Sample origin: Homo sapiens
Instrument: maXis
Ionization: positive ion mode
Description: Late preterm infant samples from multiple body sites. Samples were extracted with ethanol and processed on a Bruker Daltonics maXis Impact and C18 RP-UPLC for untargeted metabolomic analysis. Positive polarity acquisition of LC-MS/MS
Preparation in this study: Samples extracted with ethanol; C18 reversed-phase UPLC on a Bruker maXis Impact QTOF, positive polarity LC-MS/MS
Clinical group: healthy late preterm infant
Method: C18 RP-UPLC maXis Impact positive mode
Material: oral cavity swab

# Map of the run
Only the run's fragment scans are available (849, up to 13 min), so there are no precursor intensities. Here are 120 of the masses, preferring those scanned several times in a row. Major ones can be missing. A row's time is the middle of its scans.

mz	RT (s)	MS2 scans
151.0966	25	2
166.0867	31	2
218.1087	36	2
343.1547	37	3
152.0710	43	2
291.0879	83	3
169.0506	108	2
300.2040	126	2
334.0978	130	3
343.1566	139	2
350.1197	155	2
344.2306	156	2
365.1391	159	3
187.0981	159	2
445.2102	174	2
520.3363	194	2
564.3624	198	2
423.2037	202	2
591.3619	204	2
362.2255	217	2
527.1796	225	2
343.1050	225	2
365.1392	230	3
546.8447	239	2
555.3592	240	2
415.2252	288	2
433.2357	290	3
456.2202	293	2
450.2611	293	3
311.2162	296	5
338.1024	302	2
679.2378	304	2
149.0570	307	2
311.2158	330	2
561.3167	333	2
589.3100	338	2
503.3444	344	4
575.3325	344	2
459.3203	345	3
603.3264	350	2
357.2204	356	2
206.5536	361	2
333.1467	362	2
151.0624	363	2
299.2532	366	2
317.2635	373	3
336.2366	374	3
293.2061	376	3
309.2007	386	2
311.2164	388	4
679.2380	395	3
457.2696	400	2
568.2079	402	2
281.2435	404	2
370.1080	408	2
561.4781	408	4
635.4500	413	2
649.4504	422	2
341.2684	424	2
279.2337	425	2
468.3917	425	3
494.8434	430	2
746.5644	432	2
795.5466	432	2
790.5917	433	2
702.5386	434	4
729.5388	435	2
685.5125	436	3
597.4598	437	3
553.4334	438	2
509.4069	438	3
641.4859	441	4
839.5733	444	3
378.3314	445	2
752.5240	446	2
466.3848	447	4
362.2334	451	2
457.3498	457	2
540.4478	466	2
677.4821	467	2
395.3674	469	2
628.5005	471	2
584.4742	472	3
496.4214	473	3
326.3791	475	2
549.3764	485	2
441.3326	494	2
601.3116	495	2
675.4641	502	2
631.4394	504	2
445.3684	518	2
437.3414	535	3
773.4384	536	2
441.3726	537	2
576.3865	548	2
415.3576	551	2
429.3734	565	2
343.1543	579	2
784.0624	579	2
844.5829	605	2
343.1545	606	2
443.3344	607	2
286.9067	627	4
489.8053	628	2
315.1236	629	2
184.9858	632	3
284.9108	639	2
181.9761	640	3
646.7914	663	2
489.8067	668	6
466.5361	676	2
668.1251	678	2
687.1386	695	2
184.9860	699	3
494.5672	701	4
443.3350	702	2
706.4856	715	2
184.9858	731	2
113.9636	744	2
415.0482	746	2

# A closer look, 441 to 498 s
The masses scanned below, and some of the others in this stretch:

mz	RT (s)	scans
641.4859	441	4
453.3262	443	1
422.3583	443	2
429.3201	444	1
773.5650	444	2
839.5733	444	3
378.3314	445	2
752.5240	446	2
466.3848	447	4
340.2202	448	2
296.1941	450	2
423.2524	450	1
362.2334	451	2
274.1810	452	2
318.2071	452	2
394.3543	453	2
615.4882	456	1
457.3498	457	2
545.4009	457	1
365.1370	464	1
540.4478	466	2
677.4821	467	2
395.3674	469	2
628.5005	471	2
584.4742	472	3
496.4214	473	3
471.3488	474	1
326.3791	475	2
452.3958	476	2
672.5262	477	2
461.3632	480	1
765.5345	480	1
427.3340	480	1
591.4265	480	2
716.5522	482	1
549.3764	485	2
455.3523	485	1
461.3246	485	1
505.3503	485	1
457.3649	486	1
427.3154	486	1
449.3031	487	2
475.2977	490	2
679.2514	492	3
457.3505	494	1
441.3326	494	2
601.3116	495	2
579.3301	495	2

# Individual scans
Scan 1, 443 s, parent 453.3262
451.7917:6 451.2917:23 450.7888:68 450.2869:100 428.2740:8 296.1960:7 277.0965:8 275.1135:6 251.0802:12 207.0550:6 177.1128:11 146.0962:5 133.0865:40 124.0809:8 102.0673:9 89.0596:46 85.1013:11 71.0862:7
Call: Small ions: 89.0596 C4H9O2+, 85.1013 C6H13+, 71.0862 C5H11+.

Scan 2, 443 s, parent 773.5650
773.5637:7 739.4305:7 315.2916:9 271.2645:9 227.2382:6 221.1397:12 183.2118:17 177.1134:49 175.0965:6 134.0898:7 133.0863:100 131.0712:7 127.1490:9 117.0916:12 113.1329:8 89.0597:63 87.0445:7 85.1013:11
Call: Best ion formula, uncertain: C39H81O14+. Another ion of the same compound would help confirm this. (p = 0.73).
Peak formulas, by exact mass:
  m/z 85.1013 C6H13+
  m/z 87.0445 C4H7O2+
  m/z 89.0597 C4H9O2+
  m/z 113.1329 C8H17+
  m/z 117.0916 C6H13O2+
  m/z 127.1490 C9H19+
  m/z 131.0712 C6H11O3+
  m/z 133.0863 C6H13O3+
  m/z 175.0965 C8H15O4+
  m/z 177.1134 C8H17O4+
  m/z 183.2118 C13H27+
  m/z 221.1397 C10H21O5+
  m/z 227.2382 C15H31O+
  m/z 271.2645 C17H35O2+
  m/z 315.2916 C19H39O3+
  m/z 773.5637 C39H81O14+ (precursor)

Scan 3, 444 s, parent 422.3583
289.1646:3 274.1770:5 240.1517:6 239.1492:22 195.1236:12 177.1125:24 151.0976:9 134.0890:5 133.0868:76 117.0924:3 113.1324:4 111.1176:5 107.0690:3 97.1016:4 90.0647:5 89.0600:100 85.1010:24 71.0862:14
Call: Best ion formula, uncertain: C23H49O6+. What was isolated is the M+1 isotope of that ion. (p = 0.67)

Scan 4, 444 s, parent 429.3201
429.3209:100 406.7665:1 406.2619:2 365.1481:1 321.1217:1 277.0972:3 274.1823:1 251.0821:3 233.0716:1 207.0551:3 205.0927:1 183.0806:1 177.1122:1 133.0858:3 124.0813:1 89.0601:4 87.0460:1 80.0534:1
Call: Small ions: 89.0601 C4H9O2+.

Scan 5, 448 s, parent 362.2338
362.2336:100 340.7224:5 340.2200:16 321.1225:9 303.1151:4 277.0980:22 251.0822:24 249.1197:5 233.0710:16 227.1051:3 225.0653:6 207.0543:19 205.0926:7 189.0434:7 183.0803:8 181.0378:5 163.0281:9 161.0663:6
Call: No annotation.

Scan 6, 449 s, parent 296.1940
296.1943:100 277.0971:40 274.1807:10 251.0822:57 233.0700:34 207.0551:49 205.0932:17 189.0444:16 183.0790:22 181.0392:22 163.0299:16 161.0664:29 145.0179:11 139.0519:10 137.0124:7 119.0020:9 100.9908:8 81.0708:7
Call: Small ions: 81.0708 C6H9+.

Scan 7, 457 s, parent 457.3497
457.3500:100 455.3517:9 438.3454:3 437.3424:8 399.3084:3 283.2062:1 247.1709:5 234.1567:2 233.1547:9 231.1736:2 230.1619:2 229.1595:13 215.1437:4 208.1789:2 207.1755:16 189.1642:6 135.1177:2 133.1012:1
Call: Losses from the precursor: HF to 437.3424. Small ions: 135.1177 C10H15+.

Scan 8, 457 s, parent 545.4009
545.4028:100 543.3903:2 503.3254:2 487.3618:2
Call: Best ion formula, uncertain: C28H58NaO8+. Another ion of the same compound would help confirm this.

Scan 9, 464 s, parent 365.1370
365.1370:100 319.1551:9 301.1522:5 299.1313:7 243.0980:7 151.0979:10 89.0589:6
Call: Best ion formula, uncertain: C20H22NaO5+. (p = 0.71).
Peak formulas, by exact mass:
  m/z 151.0979 C6H15O4+
  m/z 243.0980 C13H16NaO3+ (loss of C7H6O2)
  m/z 299.1313 C18H19O4+ (loss of C2H3NaO)
  m/z 365.1370 C20H22NaO5+ (precursor)

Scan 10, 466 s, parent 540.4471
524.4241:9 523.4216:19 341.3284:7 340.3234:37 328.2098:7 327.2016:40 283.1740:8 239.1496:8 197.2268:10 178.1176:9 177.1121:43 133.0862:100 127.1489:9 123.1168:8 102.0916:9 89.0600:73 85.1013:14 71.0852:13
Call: Best ion formula, uncertain: C28H62NO8+. (p = 0.56).
Structure candidates for C28H58O8 [M+NH4]+, most likely first:
  CCCCCCCCCCCCCCOCCOCCOCCOCCOCCOCCOCCO 0.48
  not listed 0.52
Peak formulas, by exact mass:
  m/z 71.0852 C5H11+
  m/z 85.1013 C6H13+
  m/z 123.1168 C9H15+
  m/z 127.1489 C9H19+
  m/z 197.2268 C14H29+
  m/z 239.1496 C10H23O6+
  m/z 283.1740 C12H27O7+
  m/z 327.2016 C14H31O8+
  m/z 523.4216 C28H59O8+ (loss of NH3)

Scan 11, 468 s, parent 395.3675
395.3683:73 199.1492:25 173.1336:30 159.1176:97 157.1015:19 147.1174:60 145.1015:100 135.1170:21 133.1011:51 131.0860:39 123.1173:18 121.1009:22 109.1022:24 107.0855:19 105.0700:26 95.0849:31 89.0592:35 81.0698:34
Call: Best ion formula, uncertain: C29H47+. (p = 0.88). Class: Steroids and steroid derivatives.
Structure candidates, most likely first:
  Ikshusterol, CCC(CCC(C)C1CCC2C3C(O)C=C4CC(O)CCC4(C)C3CCC12C)C(C)C as [M+H-2H2O]+ 0.19
  Stigmast-4-ene-3,6-diol, CCC(CCC(C)C1CCC2C3CC(O)C4=CC(O)CCC4(C)C3CCC12C)C(C)C as [M+H-2H2O]+ 0.04
  CCC(CCC(C)C1CCC2C3C=CC4=CC=CCC4(C)C3CCC12C)C(C)C as [M+H]+ 0.04
  not listed 0.73
Peak formulas, by exact mass:
  m/z 81.0698 C6H9+
  m/z 95.0849 C7H11+
  m/z 105.0700 C8H9+
  m/z 107.0855 C8H11+
  m/z 109.1022 C8H13+
  m/z 121.1009 C9H13+
  m/z 123.1173 C9H15+
  m/z 131.0860 C10H11+
  m/z 133.1011 C10H13+
  m/z 135.1170 C10H15+
  m/z 145.1015 C11H13+
  m/z 147.1174 C11H15+
  m/z 157.1015 C12H13+
  m/z 159.1176 C12H15+
  m/z 173.1336 C13H17+
  m/z 199.1492 C15H19+ (loss of C14H28)
  m/z 395.3683 C29H47+ (precursor)

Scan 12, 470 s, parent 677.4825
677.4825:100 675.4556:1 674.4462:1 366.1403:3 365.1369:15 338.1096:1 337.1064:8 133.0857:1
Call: Best ion formula, uncertain: C34H70NaO11+. Another ion of the same compound would help confirm this.

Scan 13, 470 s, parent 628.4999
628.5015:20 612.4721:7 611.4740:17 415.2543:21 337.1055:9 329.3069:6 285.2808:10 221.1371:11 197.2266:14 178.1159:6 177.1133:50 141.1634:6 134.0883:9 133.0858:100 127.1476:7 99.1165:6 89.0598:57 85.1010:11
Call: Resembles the [M+NH4]+ spectrum of Polidocanol (CCCCCCCCCCCCOCCOCCOCCOCCOCCOCCOCCOCCOCCO, m/z 600.4681); the precursor differs by +C2H4. So [M+NH4]+ of C32H66O10. Reads as C2H4 more (chain two carbons longer, or two methyls). The scaffold is a hypothesis.
Peak formulas, by exact mass:
  m/z 85.1010 C6H13+
  m/z 89.0598 C4H9O2+
  m/z 99.1165 C7H15+
  m/z 127.1476 C9H19+
  m/z 133.0858 C6H13O3+
  m/z 141.1634 C10H21+
  m/z 177.1133 C8H17O4+
  m/z 197.2266 C14H29+
  m/z 285.2808 C18H37O2+
  m/z 329.3069 C20H41O3+
  m/z 415.2543 C18H39O10+
  m/z 611.4740 C32H67O10+ (loss of NH3)
  m/z 628.5015 C32H70NO10+ (precursor)

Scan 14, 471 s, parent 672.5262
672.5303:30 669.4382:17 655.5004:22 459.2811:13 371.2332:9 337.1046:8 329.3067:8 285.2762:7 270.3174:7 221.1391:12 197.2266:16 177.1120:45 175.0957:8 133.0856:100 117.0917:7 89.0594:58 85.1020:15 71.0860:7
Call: Best ion formula, uncertain: C34H74NO11+. A better scan would help confirm this. (p = 0.68).
Structure candidates for C34H70O11 [M+NH4]+, most likely first:
  CCCCCCCCCCCCCCOCCOCCOCCOCCOCCOCCOCCOCCOCCOCCO 0.31
  not listed 0.69
Peak formulas, by exact mass:
  m/z 71.0860 C5H11+
  m/z 85.1020 C6H13+
  m/z 89.0594 C4H9O2+
  m/z 117.0917 C6H13O2+
  m/z 133.0856 C6H13O3+
  m/z 175.0957 C8H15O4+
  m/z 177.1120 C8H17O4+
  m/z 197.2266 C14H29+
  m/z 221.1391 C10H21O5+
  m/z 270.3174 C18H40N+
  m/z 329.3067 C20H41O3+
  m/z 459.2811 C20H43O11+
  m/z 655.5004 C34H71O11+ (loss of NH3)
  m/z 672.5303 C34H74NO11+ (precursor)

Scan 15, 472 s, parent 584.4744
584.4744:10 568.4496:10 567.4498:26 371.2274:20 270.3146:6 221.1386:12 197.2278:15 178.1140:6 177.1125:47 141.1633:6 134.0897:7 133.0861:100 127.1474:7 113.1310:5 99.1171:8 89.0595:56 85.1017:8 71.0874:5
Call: Best ion formula, uncertain: C30H66NO9+. A better scan would help confirm this. (p = 0.59).
Structure candidates for C30H62O9 [M+NH4]+, most likely first:
  CCCCCCCCCCCCCCOCCOCCOCCOCCOCCOCCOCCOCCO 0.34
  not listed 0.66
Peak formulas, by exact mass:
  m/z 71.0874 C5H11+
  m/z 85.1017 C6H13+
  m/z 89.0595 C4H9O2+
  m/z 99.1171 C7H15+
  m/z 127.1474 C9H19+
  m/z 133.0861 C6H13O3+
  m/z 141.1633 C10H21+
  m/z 177.1125 C8H17O4+
  m/z 197.2278 C14H29+
  m/z 221.1386 C10H21O5+
  m/z 270.3146 C18H40N+
  m/z 371.2274 C16H35O9+
  m/z 567.4498 C30H63O9+ (loss of NH3)
  m/z 568.4496 C29H62NO9+ (loss of CH4)
  m/z 584.4744 C30H66NO9+ (precursor)

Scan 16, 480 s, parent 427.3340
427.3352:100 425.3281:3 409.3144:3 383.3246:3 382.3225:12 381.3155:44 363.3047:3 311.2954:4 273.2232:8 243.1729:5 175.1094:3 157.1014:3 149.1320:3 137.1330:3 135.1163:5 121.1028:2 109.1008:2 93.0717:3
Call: Small ions: 137.1330 C10H17+, 121.1028 C9H13+, 93.0717 C7H9+.

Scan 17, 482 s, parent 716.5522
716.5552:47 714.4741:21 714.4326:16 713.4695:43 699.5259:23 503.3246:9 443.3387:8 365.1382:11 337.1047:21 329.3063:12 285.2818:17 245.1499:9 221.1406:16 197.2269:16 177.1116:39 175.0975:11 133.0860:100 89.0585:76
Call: Best ion formula, uncertain: C36H78NO12+. A better scan would help confirm this. (p = 0.68).
Structure candidates for C36H74O12 [M+NH4]+, most likely first:
  CCCCCCCCCCCCCCOCCOCCOCCOCCOCCOCCOCCOCCOCCOCCOCCO 0.18
  not listed 0.82
Peak formulas, by exact mass:
  m/z 133.0860 C6H13O3+
  m/z 175.0975 C8H15O4+
  m/z 177.1116 C8H17O4+
  m/z 197.2269 C14H29+
  m/z 221.1406 C10H21O5+
  m/z 285.2818 C18H37O2+
  m/z 329.3063 C20H41O3+
  m/z 699.5259 C36H75O12+ (loss of NH3)
  m/z 716.5552 C36H78NO12+ (precursor)

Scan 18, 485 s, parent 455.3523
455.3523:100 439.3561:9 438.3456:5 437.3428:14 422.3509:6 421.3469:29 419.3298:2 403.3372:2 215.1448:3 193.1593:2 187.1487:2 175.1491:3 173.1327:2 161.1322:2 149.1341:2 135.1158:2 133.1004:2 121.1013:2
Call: Likely formula C30H46O3 ([M+H]+, ion C30H47O3+).

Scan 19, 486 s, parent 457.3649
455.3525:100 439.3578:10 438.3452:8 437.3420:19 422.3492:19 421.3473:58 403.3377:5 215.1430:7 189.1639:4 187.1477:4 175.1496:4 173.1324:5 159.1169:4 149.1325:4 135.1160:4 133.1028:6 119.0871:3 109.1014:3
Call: Best ion formula, uncertain: C30H47O3+. What was isolated is the M+2 isotope of that ion. (p = 0.52)

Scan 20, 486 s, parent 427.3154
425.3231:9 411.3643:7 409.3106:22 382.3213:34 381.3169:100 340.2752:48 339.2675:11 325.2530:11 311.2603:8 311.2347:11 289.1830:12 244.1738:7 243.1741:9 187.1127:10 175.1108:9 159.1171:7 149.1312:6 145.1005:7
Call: Not annotated.

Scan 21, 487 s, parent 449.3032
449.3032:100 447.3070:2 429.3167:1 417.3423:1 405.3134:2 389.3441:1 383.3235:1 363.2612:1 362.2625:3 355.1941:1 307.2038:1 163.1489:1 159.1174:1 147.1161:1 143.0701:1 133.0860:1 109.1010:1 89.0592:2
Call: Best ion formula, uncertain: C28H42NaO3+. Another ion of the same compound would help confirm this. (p = 0.80).
Peak formulas, by exact mass:
  m/z 109.1010 C8H13+
  m/z 143.0701 C7H11O3+
  m/z 159.1174 C12H15+
  m/z 163.1489 C12H19+
  m/z 307.2038 C20H28NaO+ (loss of C8H14O2)
  m/z 405.3134 C27H42NaO+ (loss of CO2)
  m/z 449.3032 C28H42NaO3+ (precursor)

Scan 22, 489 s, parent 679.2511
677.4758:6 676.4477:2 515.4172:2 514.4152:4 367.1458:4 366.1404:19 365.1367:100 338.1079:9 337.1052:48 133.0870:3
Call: No confident match or formula.

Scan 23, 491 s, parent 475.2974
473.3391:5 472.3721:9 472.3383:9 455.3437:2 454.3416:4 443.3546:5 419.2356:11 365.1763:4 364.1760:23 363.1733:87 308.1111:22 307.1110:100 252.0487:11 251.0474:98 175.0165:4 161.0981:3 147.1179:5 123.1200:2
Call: Tentatively bis(2,4-ditert-butylphenyl) hydrogen phosphate, CC(C)(C)c1ccc(OP(=O)(O)Oc2ccc(C(C)(C)C)cc2C(C)(C)C)c(C(C)(C)C)c1 (C28H43O4P, [M+H]+). (p = 0.56). Class: Organic phosphoric acids and derivatives.
Structure candidates for C28H43O4P [M+H]+, most likely first:
  bis(2,4-ditert-butylphenyl) hydrogen phosphate, CC(C)(C)c1ccc(OP(=O)(O)Oc2ccc(C(C)(C)C)cc2C(C)(C)C)c(C(C)(C)C)c1 0.56
  not listed 0.44
Peak formulas, by exact mass:
  m/z 147.1179 C11H15+
  m/z 251.0474 C12H12O4P+
  m/z 307.1110 C16H20O4P+ (loss of C12H24)
  m/z 363.1733 C20H28O4P+ (loss of C8H16)
  m/z 419.2356 C24H36O4P+ (loss of C4H8)

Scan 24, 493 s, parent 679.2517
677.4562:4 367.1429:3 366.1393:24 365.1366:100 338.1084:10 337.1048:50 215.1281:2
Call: Candidate ion formulas, none certain: C29H43O18+, score 0.17.

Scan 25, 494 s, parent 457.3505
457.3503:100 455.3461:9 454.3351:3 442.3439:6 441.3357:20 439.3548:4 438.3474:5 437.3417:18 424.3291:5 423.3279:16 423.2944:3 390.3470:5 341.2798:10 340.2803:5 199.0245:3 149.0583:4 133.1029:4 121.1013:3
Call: Losses from the precursor: HF to 437.3417.

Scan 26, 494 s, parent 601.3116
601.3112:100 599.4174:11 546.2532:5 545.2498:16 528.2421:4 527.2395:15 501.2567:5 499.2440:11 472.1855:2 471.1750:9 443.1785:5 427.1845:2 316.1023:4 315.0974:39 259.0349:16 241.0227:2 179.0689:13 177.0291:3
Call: Likely formula C28H51O10P ([M+Na]+, ion C28H51NaO10P+). (p = 0.84).
Peak formulas, by exact mass:
  m/z 177.0291 C4H11NaO4P+
  m/z 179.0689 C8H12NaO3+
  m/z 259.0349 C8H13NaO6P+
  m/z 427.1845 C19H33NaO7P+ (loss of C9H18O3)
  m/z 443.1785 C19H33NaO8P+ (loss of C9H18O2)
  m/z 471.1750 C20H33NaO9P+ (loss of C8H18O)
  m/z 501.2567 C23H43NaO8P+ (loss of C5H8O2)
  m/z 527.2395 C24H41NaO9P+ (loss of C4H10O)
  m/z 545.2498 C24H43NaO10P+ (loss of C4H8)
  m/z 601.3112 C28H51NaO10P+ (precursor)

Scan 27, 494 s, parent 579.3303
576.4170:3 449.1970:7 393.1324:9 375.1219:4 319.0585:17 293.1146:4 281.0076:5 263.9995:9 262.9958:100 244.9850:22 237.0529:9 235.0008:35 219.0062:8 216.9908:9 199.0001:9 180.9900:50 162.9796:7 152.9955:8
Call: Elutes with scan 26, and together they fit one molecule, C28H51O10P, as [M+Na]+ there and [M+H]+ here. So this ion is probably C28H52O10P+.
Peak formulas, by exact mass:
  m/z 152.9955 C3H6O5P+
  m/z 162.9796 C4H4O5P+
  m/z 180.9900 C4H6O6P+
  m/z 199.0001 C4H8O7P+
  m/z 216.9908 C7H6O6P+
  m/z 219.0062 C7H8O6P+
  m/z 235.0008 C7H8O7P+
  m/z 237.0529 C8H14O6P+
  m/z 244.9850 C8H6O7P+
  m/z 262.9958 C8H8O8P+
  m/z 393.1324 C16H26O9P+ (loss of C12H26O)
  m/z 449.1970 C20H34O9P+ (loss of C8H18O)

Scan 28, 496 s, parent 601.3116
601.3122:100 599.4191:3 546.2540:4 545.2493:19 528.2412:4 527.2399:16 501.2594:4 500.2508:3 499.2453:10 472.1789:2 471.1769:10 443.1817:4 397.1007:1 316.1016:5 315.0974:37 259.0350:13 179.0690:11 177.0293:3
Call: Likely formula C28H51O10P ([M+Na]+, ion C28H51NaO10P+). (p = 0.85).
Peak formulas, by exact mass:
  m/z 177.0293 C4H11NaO4P+
  m/z 179.0690 C8H12NaO3+
  m/z 259.0350 C8H13NaO6P+
  m/z 443.1817 C19H33NaO8P+ (loss of C9H18O2)
  m/z 471.1769 C20H33NaO9P+ (loss of C8H18O)
  m/z 527.2399 C24H41NaO9P+ (loss of C4H10O)
  m/z 545.2493 C24H43NaO10P+ (loss of C4H8)
  m/z 601.3122 C28H51NaO10P+ (precursor)

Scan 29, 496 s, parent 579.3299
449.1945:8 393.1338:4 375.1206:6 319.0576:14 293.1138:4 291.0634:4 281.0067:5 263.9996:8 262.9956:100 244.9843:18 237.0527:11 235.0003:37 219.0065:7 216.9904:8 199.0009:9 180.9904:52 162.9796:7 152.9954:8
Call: Appears at about the same time as scan 26, and together they fit one molecule, C28H51O10P, as [M+Na]+ there and [M+H]+ here. So this ion is probably C28H52O10P+.
Peak formulas, by exact mass:
  m/z 152.9954 C3H6O5P+
  m/z 162.9796 C4H4O5P+
  m/z 180.9904 C4H6O6P+
  m/z 199.0009 C4H8O7P+
  m/z 216.9904 C7H6O6P+
  m/z 235.0003 C7H8O7P+
  m/z 237.0527 C8H14O6P+
  m/z 244.9843 C8H6O7P+
  m/z 262.9956 C8H8O8P+
  m/z 291.0634 C11H16O7P+
  m/z 393.1338 C16H26O9P+ (loss of C12H26O)
  m/z 449.1945 C20H34O9P+ (loss of C8H18O)

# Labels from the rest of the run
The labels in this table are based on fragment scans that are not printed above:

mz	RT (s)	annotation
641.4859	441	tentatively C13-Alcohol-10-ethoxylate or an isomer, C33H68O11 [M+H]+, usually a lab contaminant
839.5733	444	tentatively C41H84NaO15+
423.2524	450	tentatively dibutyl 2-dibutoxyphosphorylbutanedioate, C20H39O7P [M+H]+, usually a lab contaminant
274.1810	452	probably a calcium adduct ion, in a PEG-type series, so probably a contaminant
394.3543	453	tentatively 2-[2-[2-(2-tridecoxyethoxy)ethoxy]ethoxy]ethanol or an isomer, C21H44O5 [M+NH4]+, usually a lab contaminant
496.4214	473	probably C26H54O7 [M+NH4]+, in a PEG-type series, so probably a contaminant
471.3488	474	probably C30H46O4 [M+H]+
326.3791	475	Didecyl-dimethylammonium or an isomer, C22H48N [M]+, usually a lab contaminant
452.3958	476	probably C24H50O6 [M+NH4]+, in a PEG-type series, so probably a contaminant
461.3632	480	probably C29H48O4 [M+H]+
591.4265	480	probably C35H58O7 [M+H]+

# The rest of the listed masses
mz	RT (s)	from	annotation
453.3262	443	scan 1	not assigned
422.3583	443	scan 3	perhaps an isotope peak of C23H49O6+
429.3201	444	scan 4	not assigned
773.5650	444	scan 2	tentatively C39H81O14+, in a PEG-type series, so probably a contaminant
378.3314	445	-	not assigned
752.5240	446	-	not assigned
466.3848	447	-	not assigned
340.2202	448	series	likely an ethoxylated polymer, in a series with steps of C2H4O
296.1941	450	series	likely an ethoxylated polymer, in a series with steps of C2H4O
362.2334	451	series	likely an ethoxylated polymer, in a series with steps of C2H4O
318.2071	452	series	likely an ethoxylated polymer, in a series with steps of C2H4O
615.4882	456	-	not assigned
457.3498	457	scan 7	not assigned
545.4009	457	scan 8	tentatively C28H58NaO8+
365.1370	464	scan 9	tentatively C20H22NaO5+
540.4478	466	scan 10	tentatively C28H62NO8+, in a PEG-type series, so probably a contaminant
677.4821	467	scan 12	tentatively C34H70NaO11+
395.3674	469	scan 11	tentatively C29H47+
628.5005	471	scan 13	probably C32H66O10 [M+NH4]+, in a PEG-type series, so probably a contaminant
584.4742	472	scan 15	tentatively C30H66NO9+, in a PEG-type series, so probably a contaminant
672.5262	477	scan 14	tentatively C34H74NO11+, in a PEG-type series, so probably a contaminant
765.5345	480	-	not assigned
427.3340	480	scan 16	not assigned
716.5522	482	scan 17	tentatively C36H78NO12+, in a PEG-type series, so probably a contaminant
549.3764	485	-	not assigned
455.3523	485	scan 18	probably C30H46O3 [M+H]+
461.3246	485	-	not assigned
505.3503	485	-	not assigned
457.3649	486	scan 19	perhaps an isotope peak of C30H47O3+
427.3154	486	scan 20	not assigned
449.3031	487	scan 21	tentatively C28H42NaO3+
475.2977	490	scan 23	tentatively bis(2,4-ditert-butylphenyl) hydrogen phosphate, C28H43O4P [M+H]+, usually a lab contaminant
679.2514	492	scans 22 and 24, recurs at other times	not assigned (perhaps background, or a peak's tail)
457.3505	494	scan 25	not assigned
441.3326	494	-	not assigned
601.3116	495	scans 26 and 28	probably C28H51O10P [M+Na]+
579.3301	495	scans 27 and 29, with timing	probably [M+H]+ of the molecule that gives 601.3116 (C28H51O10P)

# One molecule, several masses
- At 495 s, 2 masses probably come from one molecule, C28H51O10P: 601.3116 [M+Na]+ and 579.3301 [M+H]+.